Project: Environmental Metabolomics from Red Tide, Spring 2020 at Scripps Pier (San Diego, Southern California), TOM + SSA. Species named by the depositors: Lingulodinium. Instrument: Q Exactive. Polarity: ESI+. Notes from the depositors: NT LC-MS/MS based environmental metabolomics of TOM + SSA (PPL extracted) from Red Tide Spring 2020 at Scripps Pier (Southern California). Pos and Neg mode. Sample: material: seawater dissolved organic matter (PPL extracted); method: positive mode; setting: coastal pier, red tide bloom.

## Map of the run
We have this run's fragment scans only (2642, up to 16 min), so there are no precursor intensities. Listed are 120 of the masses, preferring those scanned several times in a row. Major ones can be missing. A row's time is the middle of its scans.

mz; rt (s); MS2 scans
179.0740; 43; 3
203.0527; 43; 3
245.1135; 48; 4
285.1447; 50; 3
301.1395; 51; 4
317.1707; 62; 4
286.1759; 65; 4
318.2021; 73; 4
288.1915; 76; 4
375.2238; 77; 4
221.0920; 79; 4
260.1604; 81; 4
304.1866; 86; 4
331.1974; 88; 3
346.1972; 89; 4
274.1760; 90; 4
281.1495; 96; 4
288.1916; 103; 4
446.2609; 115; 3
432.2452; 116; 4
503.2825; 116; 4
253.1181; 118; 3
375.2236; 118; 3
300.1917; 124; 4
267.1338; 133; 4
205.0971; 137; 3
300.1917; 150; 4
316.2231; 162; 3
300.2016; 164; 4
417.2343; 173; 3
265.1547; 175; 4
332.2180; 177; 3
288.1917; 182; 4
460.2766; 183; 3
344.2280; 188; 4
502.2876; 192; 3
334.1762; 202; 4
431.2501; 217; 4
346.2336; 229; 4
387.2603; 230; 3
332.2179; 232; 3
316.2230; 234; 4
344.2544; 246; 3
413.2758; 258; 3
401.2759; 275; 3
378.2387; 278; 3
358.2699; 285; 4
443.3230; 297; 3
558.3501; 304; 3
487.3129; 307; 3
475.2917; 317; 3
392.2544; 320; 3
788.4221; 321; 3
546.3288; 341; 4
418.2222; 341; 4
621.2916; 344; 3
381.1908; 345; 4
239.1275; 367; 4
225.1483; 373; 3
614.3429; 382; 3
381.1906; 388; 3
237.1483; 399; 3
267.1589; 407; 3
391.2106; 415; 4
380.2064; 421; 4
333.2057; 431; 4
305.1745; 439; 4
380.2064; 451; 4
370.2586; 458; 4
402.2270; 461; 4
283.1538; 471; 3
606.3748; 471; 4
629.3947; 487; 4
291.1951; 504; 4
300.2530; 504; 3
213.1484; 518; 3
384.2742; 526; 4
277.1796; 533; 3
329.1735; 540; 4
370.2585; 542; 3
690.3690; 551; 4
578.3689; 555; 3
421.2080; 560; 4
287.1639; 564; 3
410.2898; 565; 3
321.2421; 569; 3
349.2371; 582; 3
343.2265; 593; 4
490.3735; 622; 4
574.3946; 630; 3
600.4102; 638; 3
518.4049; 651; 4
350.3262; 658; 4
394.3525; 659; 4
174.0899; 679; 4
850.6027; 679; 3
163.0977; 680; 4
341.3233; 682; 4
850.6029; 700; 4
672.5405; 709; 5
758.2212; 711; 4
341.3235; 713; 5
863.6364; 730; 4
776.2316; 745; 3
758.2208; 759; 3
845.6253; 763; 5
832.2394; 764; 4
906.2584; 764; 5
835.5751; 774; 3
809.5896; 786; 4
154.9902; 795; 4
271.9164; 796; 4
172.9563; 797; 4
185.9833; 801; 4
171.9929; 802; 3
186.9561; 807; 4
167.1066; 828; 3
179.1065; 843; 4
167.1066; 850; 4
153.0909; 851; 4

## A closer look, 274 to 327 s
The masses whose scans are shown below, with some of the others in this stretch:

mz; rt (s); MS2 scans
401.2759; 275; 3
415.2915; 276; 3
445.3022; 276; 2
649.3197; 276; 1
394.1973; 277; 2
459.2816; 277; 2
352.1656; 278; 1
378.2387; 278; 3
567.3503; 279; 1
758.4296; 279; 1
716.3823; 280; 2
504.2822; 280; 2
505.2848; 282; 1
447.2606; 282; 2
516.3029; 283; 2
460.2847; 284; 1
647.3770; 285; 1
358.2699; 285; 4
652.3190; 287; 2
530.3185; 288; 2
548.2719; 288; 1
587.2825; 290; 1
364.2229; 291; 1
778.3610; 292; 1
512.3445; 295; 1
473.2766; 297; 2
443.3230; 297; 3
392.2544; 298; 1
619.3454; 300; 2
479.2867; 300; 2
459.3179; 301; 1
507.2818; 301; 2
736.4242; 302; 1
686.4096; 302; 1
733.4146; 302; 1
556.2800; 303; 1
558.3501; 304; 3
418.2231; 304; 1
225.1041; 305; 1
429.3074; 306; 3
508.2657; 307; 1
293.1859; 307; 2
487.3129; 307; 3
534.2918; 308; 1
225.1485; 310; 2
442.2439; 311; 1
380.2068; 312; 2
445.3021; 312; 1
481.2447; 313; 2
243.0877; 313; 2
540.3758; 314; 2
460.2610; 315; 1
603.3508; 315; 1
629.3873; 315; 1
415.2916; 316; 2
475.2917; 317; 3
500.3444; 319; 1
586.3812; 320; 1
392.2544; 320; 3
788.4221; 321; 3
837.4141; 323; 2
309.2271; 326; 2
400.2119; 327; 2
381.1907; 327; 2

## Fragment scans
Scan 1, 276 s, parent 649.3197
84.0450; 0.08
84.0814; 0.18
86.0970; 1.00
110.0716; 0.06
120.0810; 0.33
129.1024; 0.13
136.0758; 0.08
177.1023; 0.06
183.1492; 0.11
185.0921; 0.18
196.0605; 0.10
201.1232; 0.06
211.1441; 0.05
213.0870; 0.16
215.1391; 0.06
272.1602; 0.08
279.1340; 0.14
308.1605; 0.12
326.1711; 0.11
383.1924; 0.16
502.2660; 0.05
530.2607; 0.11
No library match. Formula: undetermined. By mass alone: 136.0758 C8H10NO+, 129.1024 C6H13N2O+, 110.0716 C5H8N3+.

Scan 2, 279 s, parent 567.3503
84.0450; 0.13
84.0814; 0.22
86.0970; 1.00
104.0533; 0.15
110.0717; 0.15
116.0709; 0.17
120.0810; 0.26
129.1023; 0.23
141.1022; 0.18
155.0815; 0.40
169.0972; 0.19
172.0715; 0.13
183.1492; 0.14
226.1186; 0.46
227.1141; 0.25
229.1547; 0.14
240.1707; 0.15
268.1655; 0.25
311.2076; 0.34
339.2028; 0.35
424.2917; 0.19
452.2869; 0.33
C27H47N6O7+; most likely C27H46N6O7 as [M+H]+. No structure assigned. Class: Polypeptides.
Fragment ions: 452.2869 = C22H38N5O5+ | 424.2917 = C21H38N5O4+ | 339.2028 = C16H27N4O4+ | 311.2076 = C15H27N4O3+ | 268.1655 = C13H22N3O3+ | 240.1707 = C12H22N3O2+ | 229.1547 = C11H21N2O3+ | 227.1141 = C9H15N4O3+ | 226.1186 = C10H16N3O3+ | 183.1492 = C10H19N2O+ | 172.0715 = C6H10N3O3+ | 169.0972 = C8H13N2O2+ | 155.0815 = C7H11N2O2+ | 141.1022 = C7H13N2O+ | 129.1023 = C6H13N2O+ | 116.0709 = C5H10NO2+ | 110.0717 = C5H8N3+ | 86.0970 = C5H12N+ | 84.0814 = C5H10N+ | 84.0450 = C4H6NO+

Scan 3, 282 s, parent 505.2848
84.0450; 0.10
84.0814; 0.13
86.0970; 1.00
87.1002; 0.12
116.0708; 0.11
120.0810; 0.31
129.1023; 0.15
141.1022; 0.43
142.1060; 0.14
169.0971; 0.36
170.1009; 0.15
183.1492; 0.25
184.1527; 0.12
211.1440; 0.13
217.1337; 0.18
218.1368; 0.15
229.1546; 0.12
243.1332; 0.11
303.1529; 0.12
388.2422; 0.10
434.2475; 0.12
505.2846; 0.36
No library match. Formula: undetermined. By mass alone: 169.0971 C8H13N2O2+, 141.1022 C7H13N2O+, 129.1023 C6H13N2O+, 116.0708 C5H10NO2+, 86.0970 C5H12N+. Often a marker: 86.0970 (leucine or isoleucine immonium); isomers are possible.

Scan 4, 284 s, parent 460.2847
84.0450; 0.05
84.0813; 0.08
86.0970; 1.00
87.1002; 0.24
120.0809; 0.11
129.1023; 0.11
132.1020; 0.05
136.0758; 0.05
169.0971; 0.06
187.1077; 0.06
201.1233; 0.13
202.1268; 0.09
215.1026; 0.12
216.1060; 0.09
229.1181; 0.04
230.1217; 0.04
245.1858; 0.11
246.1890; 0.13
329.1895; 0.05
C21H39N4O7+; most likely C21H38N4O7 as [M+H]+. No structure assigned. The selected precursor is its M+1 isotope peak.

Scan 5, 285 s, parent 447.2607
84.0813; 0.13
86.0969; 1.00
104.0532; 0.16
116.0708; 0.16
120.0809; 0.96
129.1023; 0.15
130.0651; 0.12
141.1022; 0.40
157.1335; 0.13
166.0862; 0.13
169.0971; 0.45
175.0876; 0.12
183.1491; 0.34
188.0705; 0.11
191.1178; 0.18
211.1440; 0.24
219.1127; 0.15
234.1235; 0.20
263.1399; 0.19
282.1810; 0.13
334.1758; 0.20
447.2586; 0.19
C23H35N4O5+; most likely C23H34N4O5 as [M+H]+. No structure assigned. This scan alone may not settle the call.
Fragment ions: 447.2586 = precursor | 334.1758 = C17H24N3O4+ | 282.1810 = C14H24N3O3+ | 263.1399 = C14H19N2O3+ | 234.1235 = C12H16N3O2+ | 219.1127 = C12H15N2O2+ | 211.1440 = C11H19N2O2+ | 191.1178 = C11H15N2O+ | 188.0705 = C11H10NO2+ | 183.1491 = C10H19N2O+ | 175.0876 = C10H11N2O+ | 169.0971 = C8H13N2O2+ | 166.0862 = C9H12NO2+ | 157.1335 = C8H17N2O+ | 141.1022 = C7H13N2O+ | 130.0651 = C9H8N+ | 129.1023 = C6H13N2O+ | 116.0708 = C5H10NO2+ | 86.0969 = C5H12N+ | 84.0813 = C5H10N+

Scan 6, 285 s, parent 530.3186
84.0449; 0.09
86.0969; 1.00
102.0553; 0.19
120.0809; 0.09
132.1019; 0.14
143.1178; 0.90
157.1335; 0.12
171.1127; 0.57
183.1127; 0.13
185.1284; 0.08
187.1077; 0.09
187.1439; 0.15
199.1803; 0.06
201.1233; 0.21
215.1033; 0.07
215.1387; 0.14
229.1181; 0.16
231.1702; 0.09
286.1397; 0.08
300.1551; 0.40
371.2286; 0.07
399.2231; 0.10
C24H44N5O8+; most likely C24H43N5O8 as [M+H]+. No structure assigned.
Fragment ions: 399.2231 = C18H31N4O6+ | 371.2286 = C17H31N4O5+ | 300.1551 = C13H22N3O5+ | 286.1397 = C12H20N3O5+ | 231.1702 = C11H23N2O3+ | 229.1181 = C10H17N2O4+ | 215.1387 = C10H19N2O3+ | 215.1033 = C9H15N2O4+ | 201.1233 = C9H17N2O3+ | 199.1803 = C11H23N2O+ | 187.1439 = C9H19N2O2+ | 187.1077 = C8H15N2O3+ | 185.1284 = C9H17N2O2+ | 183.1127 = C9H15N2O2+ | 171.1127 = C8H15N2O2+ | 157.1335 = C8H17N2O+ | 143.1178 = C7H15N2O+ | 132.1019 = C6H14NO2+ | 102.0553 = C4H8NO2+ | 86.0969 = C5H12N+ | 84.0449 = C4H6NO+

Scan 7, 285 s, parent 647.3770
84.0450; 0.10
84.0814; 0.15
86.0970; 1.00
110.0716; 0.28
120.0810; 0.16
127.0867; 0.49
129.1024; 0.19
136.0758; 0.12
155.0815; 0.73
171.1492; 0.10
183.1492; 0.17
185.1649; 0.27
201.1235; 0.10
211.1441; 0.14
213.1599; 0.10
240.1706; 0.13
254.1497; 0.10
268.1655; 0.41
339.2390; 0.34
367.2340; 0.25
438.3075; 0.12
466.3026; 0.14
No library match. Formula: undetermined. By mass alone: 171.1492 C9H19N2O+, 155.0815 C7H11N2O2+, 136.0758 C8H10NO+, 129.1024 C6H13N2O+, 127.0867 C6H11N2O+, 110.0716 C5H8N3+, 86.0970 C5H12N+. Often a marker: 110.0716 (histidine immonium), 86.0970 (leucine or isoleucine immonium); isomers are possible.

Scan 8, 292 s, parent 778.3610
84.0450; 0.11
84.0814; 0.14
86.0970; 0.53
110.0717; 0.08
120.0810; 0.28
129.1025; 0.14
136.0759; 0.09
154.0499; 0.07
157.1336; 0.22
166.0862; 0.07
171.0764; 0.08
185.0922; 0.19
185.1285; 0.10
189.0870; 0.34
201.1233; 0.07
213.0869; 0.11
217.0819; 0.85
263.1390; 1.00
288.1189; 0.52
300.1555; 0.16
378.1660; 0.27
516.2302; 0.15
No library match. Formula: undetermined. By mass alone: 171.0764 C7H11N2O3+, 157.1336 C8H17N2O+, 154.0499 C7H8NO3+, 136.0759 C8H10NO+, 129.1025 C6H13N2O+, 110.0717 C5H8N3+.

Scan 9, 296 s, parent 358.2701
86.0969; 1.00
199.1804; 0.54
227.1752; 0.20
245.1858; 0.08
C18H36N3O4+; most likely C18H35N3O4 as [M+H]+. No structure assigned.
Structure candidates for C18H35N3O4 [M+H]+, most likely first: Leu-leu-leu, CC(C)CC(N)C(=O)NC(CC(C)C)C(=O)NC(CC(C)C)C(=O)O, p=0.15 | Ile-Ile-Ile, CCC(C)C(N)C(=O)NC(C(=O)NC(C(=O)O)C(C)CC)C(C)CC, p=0.04 | not listed, p=0.81
Fragment ions: 245.1858 = C12H25N2O3+ | 227.1752 = C12H23N2O2+ | 199.1804 = C11H23N2O+ | 86.0969 = C5H12N+

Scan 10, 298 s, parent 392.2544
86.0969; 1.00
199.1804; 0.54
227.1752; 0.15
[M+H]+ of C21H33N3O4; a weak lead is Leu-Leu-Phe, CC(C)CC(N)C(=O)NC(CC(C)C)C(=O)NC(Cc1ccccc1)C(=O)O or something close to it. Class: Polypeptides.
Structure candidates for C21H33N3O4 [M+H]+, most likely first: Leu-Leu-Phe, CC(C)CC(N)C(=O)NC(CC(C)C)C(=O)NC(Cc1ccccc1)C(=O)O, p=0.21 | Ile-Leu-Phe, CCC(C)C(N)C(=O)NC(CC(C)C)C(=O)NC(Cc1ccccc1)C(=O)O, p=0.05 | Leu-Ile-Phe, CCC(C)C(NC(=O)C(N)CC(C)C)C(=O)NC(Cc1ccccc1)C(=O)O, p=0.05 | Ile-Ile-Phe, CCC(C)C(N)C(=O)NC(C(=O)NC(Cc1ccccc1)C(=O)O)C(C)CC, p=0.04 | not listed, p=0.65
Fragment ions: 227.1752 = C12H23N2O2+ | 199.1804 = C11H23N2O+ | 86.0969 = C5H12N+

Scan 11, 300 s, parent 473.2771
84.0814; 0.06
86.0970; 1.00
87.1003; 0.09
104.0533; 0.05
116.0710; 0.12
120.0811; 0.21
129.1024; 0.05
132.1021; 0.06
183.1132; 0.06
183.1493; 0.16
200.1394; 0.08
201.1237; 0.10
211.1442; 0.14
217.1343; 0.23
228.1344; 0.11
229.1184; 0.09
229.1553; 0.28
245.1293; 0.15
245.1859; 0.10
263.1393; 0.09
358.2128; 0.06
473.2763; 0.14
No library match. Formula: undetermined. By mass alone: 132.1021 C6H14NO2+, 129.1024 C6H13N2O+, 116.0710 C5H10NO2+.

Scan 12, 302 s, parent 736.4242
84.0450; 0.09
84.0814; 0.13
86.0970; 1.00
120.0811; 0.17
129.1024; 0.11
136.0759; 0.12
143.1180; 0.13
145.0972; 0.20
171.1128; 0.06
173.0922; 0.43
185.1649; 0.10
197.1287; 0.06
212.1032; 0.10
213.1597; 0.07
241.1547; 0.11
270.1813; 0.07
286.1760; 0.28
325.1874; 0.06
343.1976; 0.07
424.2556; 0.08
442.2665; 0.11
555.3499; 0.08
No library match. Formula: undetermined. By mass alone: 173.0922 C7H13N2O3+, 171.1128 C8H15N2O2+, 145.0972 C6H13N2O2+, 143.1180 C7H15N2O+, 136.0759 C8H10NO+, 129.1024 C6H13N2O+.

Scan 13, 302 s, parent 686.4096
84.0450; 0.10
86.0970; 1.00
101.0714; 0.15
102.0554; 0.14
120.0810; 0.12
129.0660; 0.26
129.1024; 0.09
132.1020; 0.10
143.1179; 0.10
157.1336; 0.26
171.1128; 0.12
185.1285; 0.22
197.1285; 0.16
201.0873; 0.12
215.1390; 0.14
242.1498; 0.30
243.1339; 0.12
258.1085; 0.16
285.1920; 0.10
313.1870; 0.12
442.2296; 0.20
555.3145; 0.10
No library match. Formula: undetermined. By mass alone: 171.1128 C8H15N2O2+, 157.1336 C8H17N2O+, 143.1179 C7H15N2O+, 132.1020 C6H14NO2+, 129.1024 C6H13N2O+, 129.0660 C5H9N2O2+, 102.0554 C4H8NO2+, 101.0714 C4H9N2O+.

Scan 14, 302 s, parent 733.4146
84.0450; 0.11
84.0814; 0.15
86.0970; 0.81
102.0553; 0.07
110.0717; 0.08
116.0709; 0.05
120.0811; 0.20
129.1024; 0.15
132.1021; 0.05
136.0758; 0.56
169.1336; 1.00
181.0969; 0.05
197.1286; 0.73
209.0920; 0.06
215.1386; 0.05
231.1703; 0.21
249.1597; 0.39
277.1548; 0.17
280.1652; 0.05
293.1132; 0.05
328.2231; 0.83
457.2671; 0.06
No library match. Formula: undetermined. By mass alone: 169.1336 C9H17N2O+, 136.0758 C8H10NO+, 129.1024 C6H13N2O+, 110.0717 C5H8N3+, 102.0553 C4H8NO2+. Often a marker: 136.0758 (tyrosine immonium); isomers are possible.

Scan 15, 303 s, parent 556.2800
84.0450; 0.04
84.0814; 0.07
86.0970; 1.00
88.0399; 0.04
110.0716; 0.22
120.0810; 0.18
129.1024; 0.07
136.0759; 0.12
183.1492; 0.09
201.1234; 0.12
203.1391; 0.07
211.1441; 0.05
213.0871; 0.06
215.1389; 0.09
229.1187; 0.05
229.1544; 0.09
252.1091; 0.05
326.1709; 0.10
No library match. Formula: undetermined. By mass alone: 136.0759 C8H10NO+, 129.1024 C6H13N2O+, 110.0716 C5H8N3+. Often a marker: 110.0716 (histidine immonium); isomers are possible.

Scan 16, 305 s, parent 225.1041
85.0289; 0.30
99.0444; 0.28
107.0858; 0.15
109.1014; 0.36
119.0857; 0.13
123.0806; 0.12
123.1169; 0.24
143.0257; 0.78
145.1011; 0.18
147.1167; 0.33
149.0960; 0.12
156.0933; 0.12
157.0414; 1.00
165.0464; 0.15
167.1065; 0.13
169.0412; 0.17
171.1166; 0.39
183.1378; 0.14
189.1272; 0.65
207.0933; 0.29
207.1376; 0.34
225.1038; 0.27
C13H18ClO+; most likely C13H17ClO as [M+H]+. No structure assigned.
Fragment ions: 225.1038 = precursor | 207.0933 = C13H16Cl+ (loss of H2O) | 189.1272 = C13H17O+ (loss of HCl) | 171.1166 = C13H15+ | 169.0412 = C9H10ClO+ (loss of C4H8) | 165.0464 = C10H10Cl+ (loss of C3H8O) | 157.0414 = C8H10ClO+ (loss of C5H8) | 149.0960 = C10H13O+ (loss of C3H5Cl) | 147.1167 = C11H15+ (loss of C2H3ClO) | 145.1011 = C11H13+ (loss of C2H5ClO) | 143.0257 = C7H8ClO+ (loss of C6H10) | 123.1169 = C9H15+ | 123.0806 = C8H11O+ | 119.0857 = C9H11+ | 109.1014 = C8H13+ | 107.0858 = C8H11+

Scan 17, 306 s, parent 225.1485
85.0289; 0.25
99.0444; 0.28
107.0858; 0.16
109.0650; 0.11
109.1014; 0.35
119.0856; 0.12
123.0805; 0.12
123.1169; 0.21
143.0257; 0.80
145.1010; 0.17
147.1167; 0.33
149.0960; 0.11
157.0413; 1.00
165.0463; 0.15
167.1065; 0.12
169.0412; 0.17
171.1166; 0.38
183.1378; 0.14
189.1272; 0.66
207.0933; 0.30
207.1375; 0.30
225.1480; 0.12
C13H21O3+; most likely C13H20O3 as [M+H]+. No structure assigned.
Fragment ions: 225.1480 = precursor | 207.1375 = C13H19O2+ (loss of H2O) | 189.1272 = C13H17O+ (loss of 2 H2O) | 183.1378 = C11H19O2+ (loss of C2H2O) | 171.1166 = C13H15+ (loss of 3 H2O) | 167.1065 = C10H15O2+ (loss of C3H6O) | 149.0960 = C10H13O+ (loss of C3H8O2) | 147.1167 = C11H15+ (loss of C2H6O3) | 145.1010 = C11H13+ | 123.1169 = C9H15+ | 123.0805 = C8H11O+ | 119.0856 = C9H11+ | 109.1014 = C8H13+ | 109.0650 = C7H9O+ | 107.0858 = C8H11+ | 99.0444 = C5H7O2+ | 85.0289 = C4H5O2+

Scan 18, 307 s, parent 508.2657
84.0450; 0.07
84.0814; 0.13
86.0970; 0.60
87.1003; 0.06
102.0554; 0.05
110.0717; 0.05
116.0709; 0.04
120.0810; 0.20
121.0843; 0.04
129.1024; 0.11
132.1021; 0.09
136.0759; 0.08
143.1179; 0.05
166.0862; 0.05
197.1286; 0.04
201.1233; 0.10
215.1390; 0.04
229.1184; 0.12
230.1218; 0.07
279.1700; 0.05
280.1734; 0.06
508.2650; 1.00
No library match. Formula: undetermined. By mass alone: 143.1179 C7H15N2O+, 136.0759 C8H10NO+, 132.1021 C6H14NO2+, 129.1024 C6H13N2O+, 116.0709 C5H10NO2+, 110.0717 C5H8N3+, 102.0554 C4H8NO2+.

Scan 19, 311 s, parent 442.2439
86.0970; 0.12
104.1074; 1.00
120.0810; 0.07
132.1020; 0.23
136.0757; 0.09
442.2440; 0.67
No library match. Candidate ion formulas, none certain: C22H36NO8+, score 0.51. By mass alone: 136.0757 C8H10NO+, 132.1020 C6H14NO2+, 104.1074 C5H14NO+, 86.0970 C5H12N+. Often a marker: 104.1074 (choline); isomers are possible.

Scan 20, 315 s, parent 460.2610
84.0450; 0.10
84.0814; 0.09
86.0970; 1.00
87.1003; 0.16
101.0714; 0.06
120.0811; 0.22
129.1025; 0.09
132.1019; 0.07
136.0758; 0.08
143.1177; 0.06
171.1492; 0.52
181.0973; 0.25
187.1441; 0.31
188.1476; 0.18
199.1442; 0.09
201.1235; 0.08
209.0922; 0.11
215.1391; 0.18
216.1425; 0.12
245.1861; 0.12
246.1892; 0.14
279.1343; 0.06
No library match. Formula: undetermined. By mass alone: 171.1492 C9H19N2O+, 143.1177 C7H15N2O+, 136.0758 C8H10NO+, 132.1019 C6H14NO2+, 129.1025 C6H13N2O+, 101.0714 C4H9N2O+.

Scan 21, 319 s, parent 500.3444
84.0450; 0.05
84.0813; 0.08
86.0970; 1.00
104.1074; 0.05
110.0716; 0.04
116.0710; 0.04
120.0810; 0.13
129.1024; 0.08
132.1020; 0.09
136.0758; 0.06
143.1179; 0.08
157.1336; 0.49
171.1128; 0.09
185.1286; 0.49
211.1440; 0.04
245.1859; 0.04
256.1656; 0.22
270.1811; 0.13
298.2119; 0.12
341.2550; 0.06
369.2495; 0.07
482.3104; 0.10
C24H46N5O6+; most likely C24H45N5O6 as [M+H]+. No structure assigned.
Fragment ions: 369.2495 = C18H33N4O4+ | 341.2550 = C17H33N4O3+ | 298.2119 = C15H28N3O3+ | 270.1811 = C13H24N3O3+ | 256.1656 = C12H22N3O3+ | 245.1859 = C12H25N2O3+ | 211.1440 = C11H19N2O2+ | 185.1286 = C9H17N2O2+ | 171.1128 = C8H15N2O2+ | 157.1336 = C8H17N2O+ | 143.1179 = C7H15N2O+ | 136.0758 = C8H10NO+ | 132.1020 = C6H14NO2+ | 129.1024 = C6H13N2O+ | 116.0710 = C5H10NO2+ | 110.0716 = C5H8N3+ | 104.1074 = C5H14NO+ | 86.0970 = C5H12N+ | 84.0813 = C5H10N+ | 84.0450 = C4H6NO+

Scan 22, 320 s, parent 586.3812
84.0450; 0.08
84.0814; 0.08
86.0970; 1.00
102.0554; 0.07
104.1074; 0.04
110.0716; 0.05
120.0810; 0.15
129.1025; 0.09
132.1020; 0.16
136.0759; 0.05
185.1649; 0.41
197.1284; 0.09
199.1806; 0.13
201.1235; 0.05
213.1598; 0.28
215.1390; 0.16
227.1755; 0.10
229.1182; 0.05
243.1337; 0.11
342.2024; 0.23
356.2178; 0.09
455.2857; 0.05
C28H52N5O8+; most likely C28H51N5O8 as [M+H]+. No structure assigned.
Fragment ions: 455.2857 = C22H39N4O6+ | 356.2178 = C17H30N3O5+ | 342.2024 = C16H28N3O5+ | 243.1337 = C11H19N2O4+ | 229.1182 = C10H17N2O4+ | 227.1755 = C12H23N2O2+ | 215.1390 = C10H19N2O3+ | 213.1598 = C11H21N2O2+ | 201.1235 = C9H17N2O3+ | 199.1806 = C11H23N2O+ | 197.1284 = C10H17N2O2+ | 185.1649 = C10H21N2O+ | 136.0759 = C8H10NO+ | 132.1020 = C6H14NO2+ | 129.1025 = C6H13N2O+ | 110.0716 = C5H8N3+ | 104.1074 = C5H14NO+ | 102.0554 = C4H8NO2+ | 86.0970 = C5H12N+ | 84.0814 = C5H10N+ | 84.0450 = C4H6NO+

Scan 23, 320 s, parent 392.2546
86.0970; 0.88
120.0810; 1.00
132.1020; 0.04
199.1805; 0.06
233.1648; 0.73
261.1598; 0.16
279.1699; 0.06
C21H34N3O4+; most likely C21H33N3O4 as [M+H]+. No structure assigned.
Structure candidates for C21H33N3O4 [M+H]+, most likely first: Ile-Phe-Ile, CCC(C)C(N)C(=O)NC(Cc1ccccc1)C(=O)NC(C(=O)O)C(C)CC, p=0.09 | Leu-Phe-Ile, CCC(C)C(NC(=O)C(Cc1ccccc1)NC(=O)C(N)CC(C)C)C(=O)O, p=0.07 | Leu-Phe-Leu, CC(C)CC(N)C(=O)NC(Cc1ccccc1)C(=O)NC(CC(C)C)C(=O)O, p=0.05 | Ile-Phe-Leu, CCC(C)C(N)C(=O)NC(Cc1ccccc1)C(=O)NC(CC(C)C)C(=O)O, p=0.03 | not listed, p=0.76
Fragment ions: 279.1699 = C15H23N2O3+ | 261.1598 = C15H21N2O2+ | 233.1648 = C14H21N2O+ | 199.1805 = C11H23N2O+ | 132.1020 = C6H14NO2+ | 86.0970 = C5H12N+

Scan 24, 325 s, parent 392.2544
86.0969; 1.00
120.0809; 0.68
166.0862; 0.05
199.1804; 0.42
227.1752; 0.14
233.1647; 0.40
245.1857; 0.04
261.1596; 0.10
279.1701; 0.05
C21H34N3O4+; most likely C21H33N3O4 as [M+H]+. No structure assigned. Class: Polypeptides.
Structure candidates for C21H33N3O4 [M+H]+, most likely first: Leu-Leu-Phe, CC(C)CC(N)C(=O)NC(CC(C)C)C(=O)NC(Cc1ccccc1)C(=O)O, p=0.14 | Ile-Leu-Phe, CCC(C)C(N)C(=O)NC(CC(C)C)C(=O)NC(Cc1ccccc1)C(=O)O, p=0.05 | Ile-Ile-Phe, CCC(C)C(N)C(=O)NC(C(=O)NC(Cc1ccccc1)C(=O)O)C(C)CC, p=0.04 | Leu-Ile-Phe, CCC(C)C(NC(=O)C(N)CC(C)C)C(=O)NC(Cc1ccccc1)C(=O)O, p=0.03 | not listed, p=0.74
Fragment ions: 279.1701 = C15H23N2O3+ | 261.1596 = C15H21N2O2+ | 245.1857 = C12H25N2O3+ | 233.1647 = C14H21N2O+ | 227.1752 = C12H23N2O2+ | 199.1804 = C11H23N2O+ | 166.0862 = C9H12NO2+ | 86.0969 = C5H12N+

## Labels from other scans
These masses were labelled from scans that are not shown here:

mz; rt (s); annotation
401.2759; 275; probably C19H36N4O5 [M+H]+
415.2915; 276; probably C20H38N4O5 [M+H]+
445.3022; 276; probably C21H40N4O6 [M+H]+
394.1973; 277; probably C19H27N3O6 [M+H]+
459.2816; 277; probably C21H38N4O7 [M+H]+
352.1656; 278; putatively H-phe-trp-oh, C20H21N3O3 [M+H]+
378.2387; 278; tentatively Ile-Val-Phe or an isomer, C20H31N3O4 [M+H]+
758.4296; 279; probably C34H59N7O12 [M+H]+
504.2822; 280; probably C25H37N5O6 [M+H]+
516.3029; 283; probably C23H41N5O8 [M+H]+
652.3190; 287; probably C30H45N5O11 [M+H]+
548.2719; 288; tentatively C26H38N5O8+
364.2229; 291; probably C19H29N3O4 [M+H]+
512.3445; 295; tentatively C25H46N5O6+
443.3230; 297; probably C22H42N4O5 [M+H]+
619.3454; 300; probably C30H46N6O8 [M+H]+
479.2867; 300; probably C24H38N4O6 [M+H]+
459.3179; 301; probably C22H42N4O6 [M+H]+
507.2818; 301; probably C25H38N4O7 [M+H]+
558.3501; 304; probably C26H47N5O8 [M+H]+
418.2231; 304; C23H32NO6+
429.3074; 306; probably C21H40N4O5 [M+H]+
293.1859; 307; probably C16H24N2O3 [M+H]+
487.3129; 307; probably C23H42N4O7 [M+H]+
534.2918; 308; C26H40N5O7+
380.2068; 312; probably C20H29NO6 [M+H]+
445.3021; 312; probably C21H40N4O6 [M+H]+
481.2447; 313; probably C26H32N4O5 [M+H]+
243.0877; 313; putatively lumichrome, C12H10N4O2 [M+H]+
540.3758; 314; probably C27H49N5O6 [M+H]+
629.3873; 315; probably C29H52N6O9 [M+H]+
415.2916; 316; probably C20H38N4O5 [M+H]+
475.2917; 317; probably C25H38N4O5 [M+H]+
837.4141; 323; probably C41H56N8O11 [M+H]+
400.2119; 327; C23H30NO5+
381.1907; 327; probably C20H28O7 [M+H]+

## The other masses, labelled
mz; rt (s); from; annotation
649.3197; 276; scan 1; no label
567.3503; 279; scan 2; probably C27H46N6O7 [M+H]+
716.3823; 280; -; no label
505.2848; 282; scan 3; no label
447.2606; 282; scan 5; probably C23H34N4O5 [M+H]+
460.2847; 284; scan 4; perhaps an isotope peak of C21H39N4O7+
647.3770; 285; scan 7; no label
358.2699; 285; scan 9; probably C18H35N3O4 [M+H]+
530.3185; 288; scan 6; probably C24H43N5O8 [M+H]+
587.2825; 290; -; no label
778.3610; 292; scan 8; no label
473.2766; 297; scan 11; no label
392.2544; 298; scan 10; tentatively Leu-Leu-Phe or an isomer, C21H33N3O4 [M+H]+
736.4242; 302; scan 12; no label
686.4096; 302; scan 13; no label
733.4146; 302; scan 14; no label
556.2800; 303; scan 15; no label
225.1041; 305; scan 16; probably C13H17ClO [M+H]+
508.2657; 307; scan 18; no label
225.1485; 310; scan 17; probably C13H20O3 [M+H]+
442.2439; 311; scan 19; no label
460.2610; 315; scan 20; no label
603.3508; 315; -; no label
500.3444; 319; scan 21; probably C24H45N5O6 [M+H]+
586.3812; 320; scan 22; probably C28H51N5O8 [M+H]+
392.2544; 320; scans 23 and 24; probably C21H33N3O4 [M+H]+
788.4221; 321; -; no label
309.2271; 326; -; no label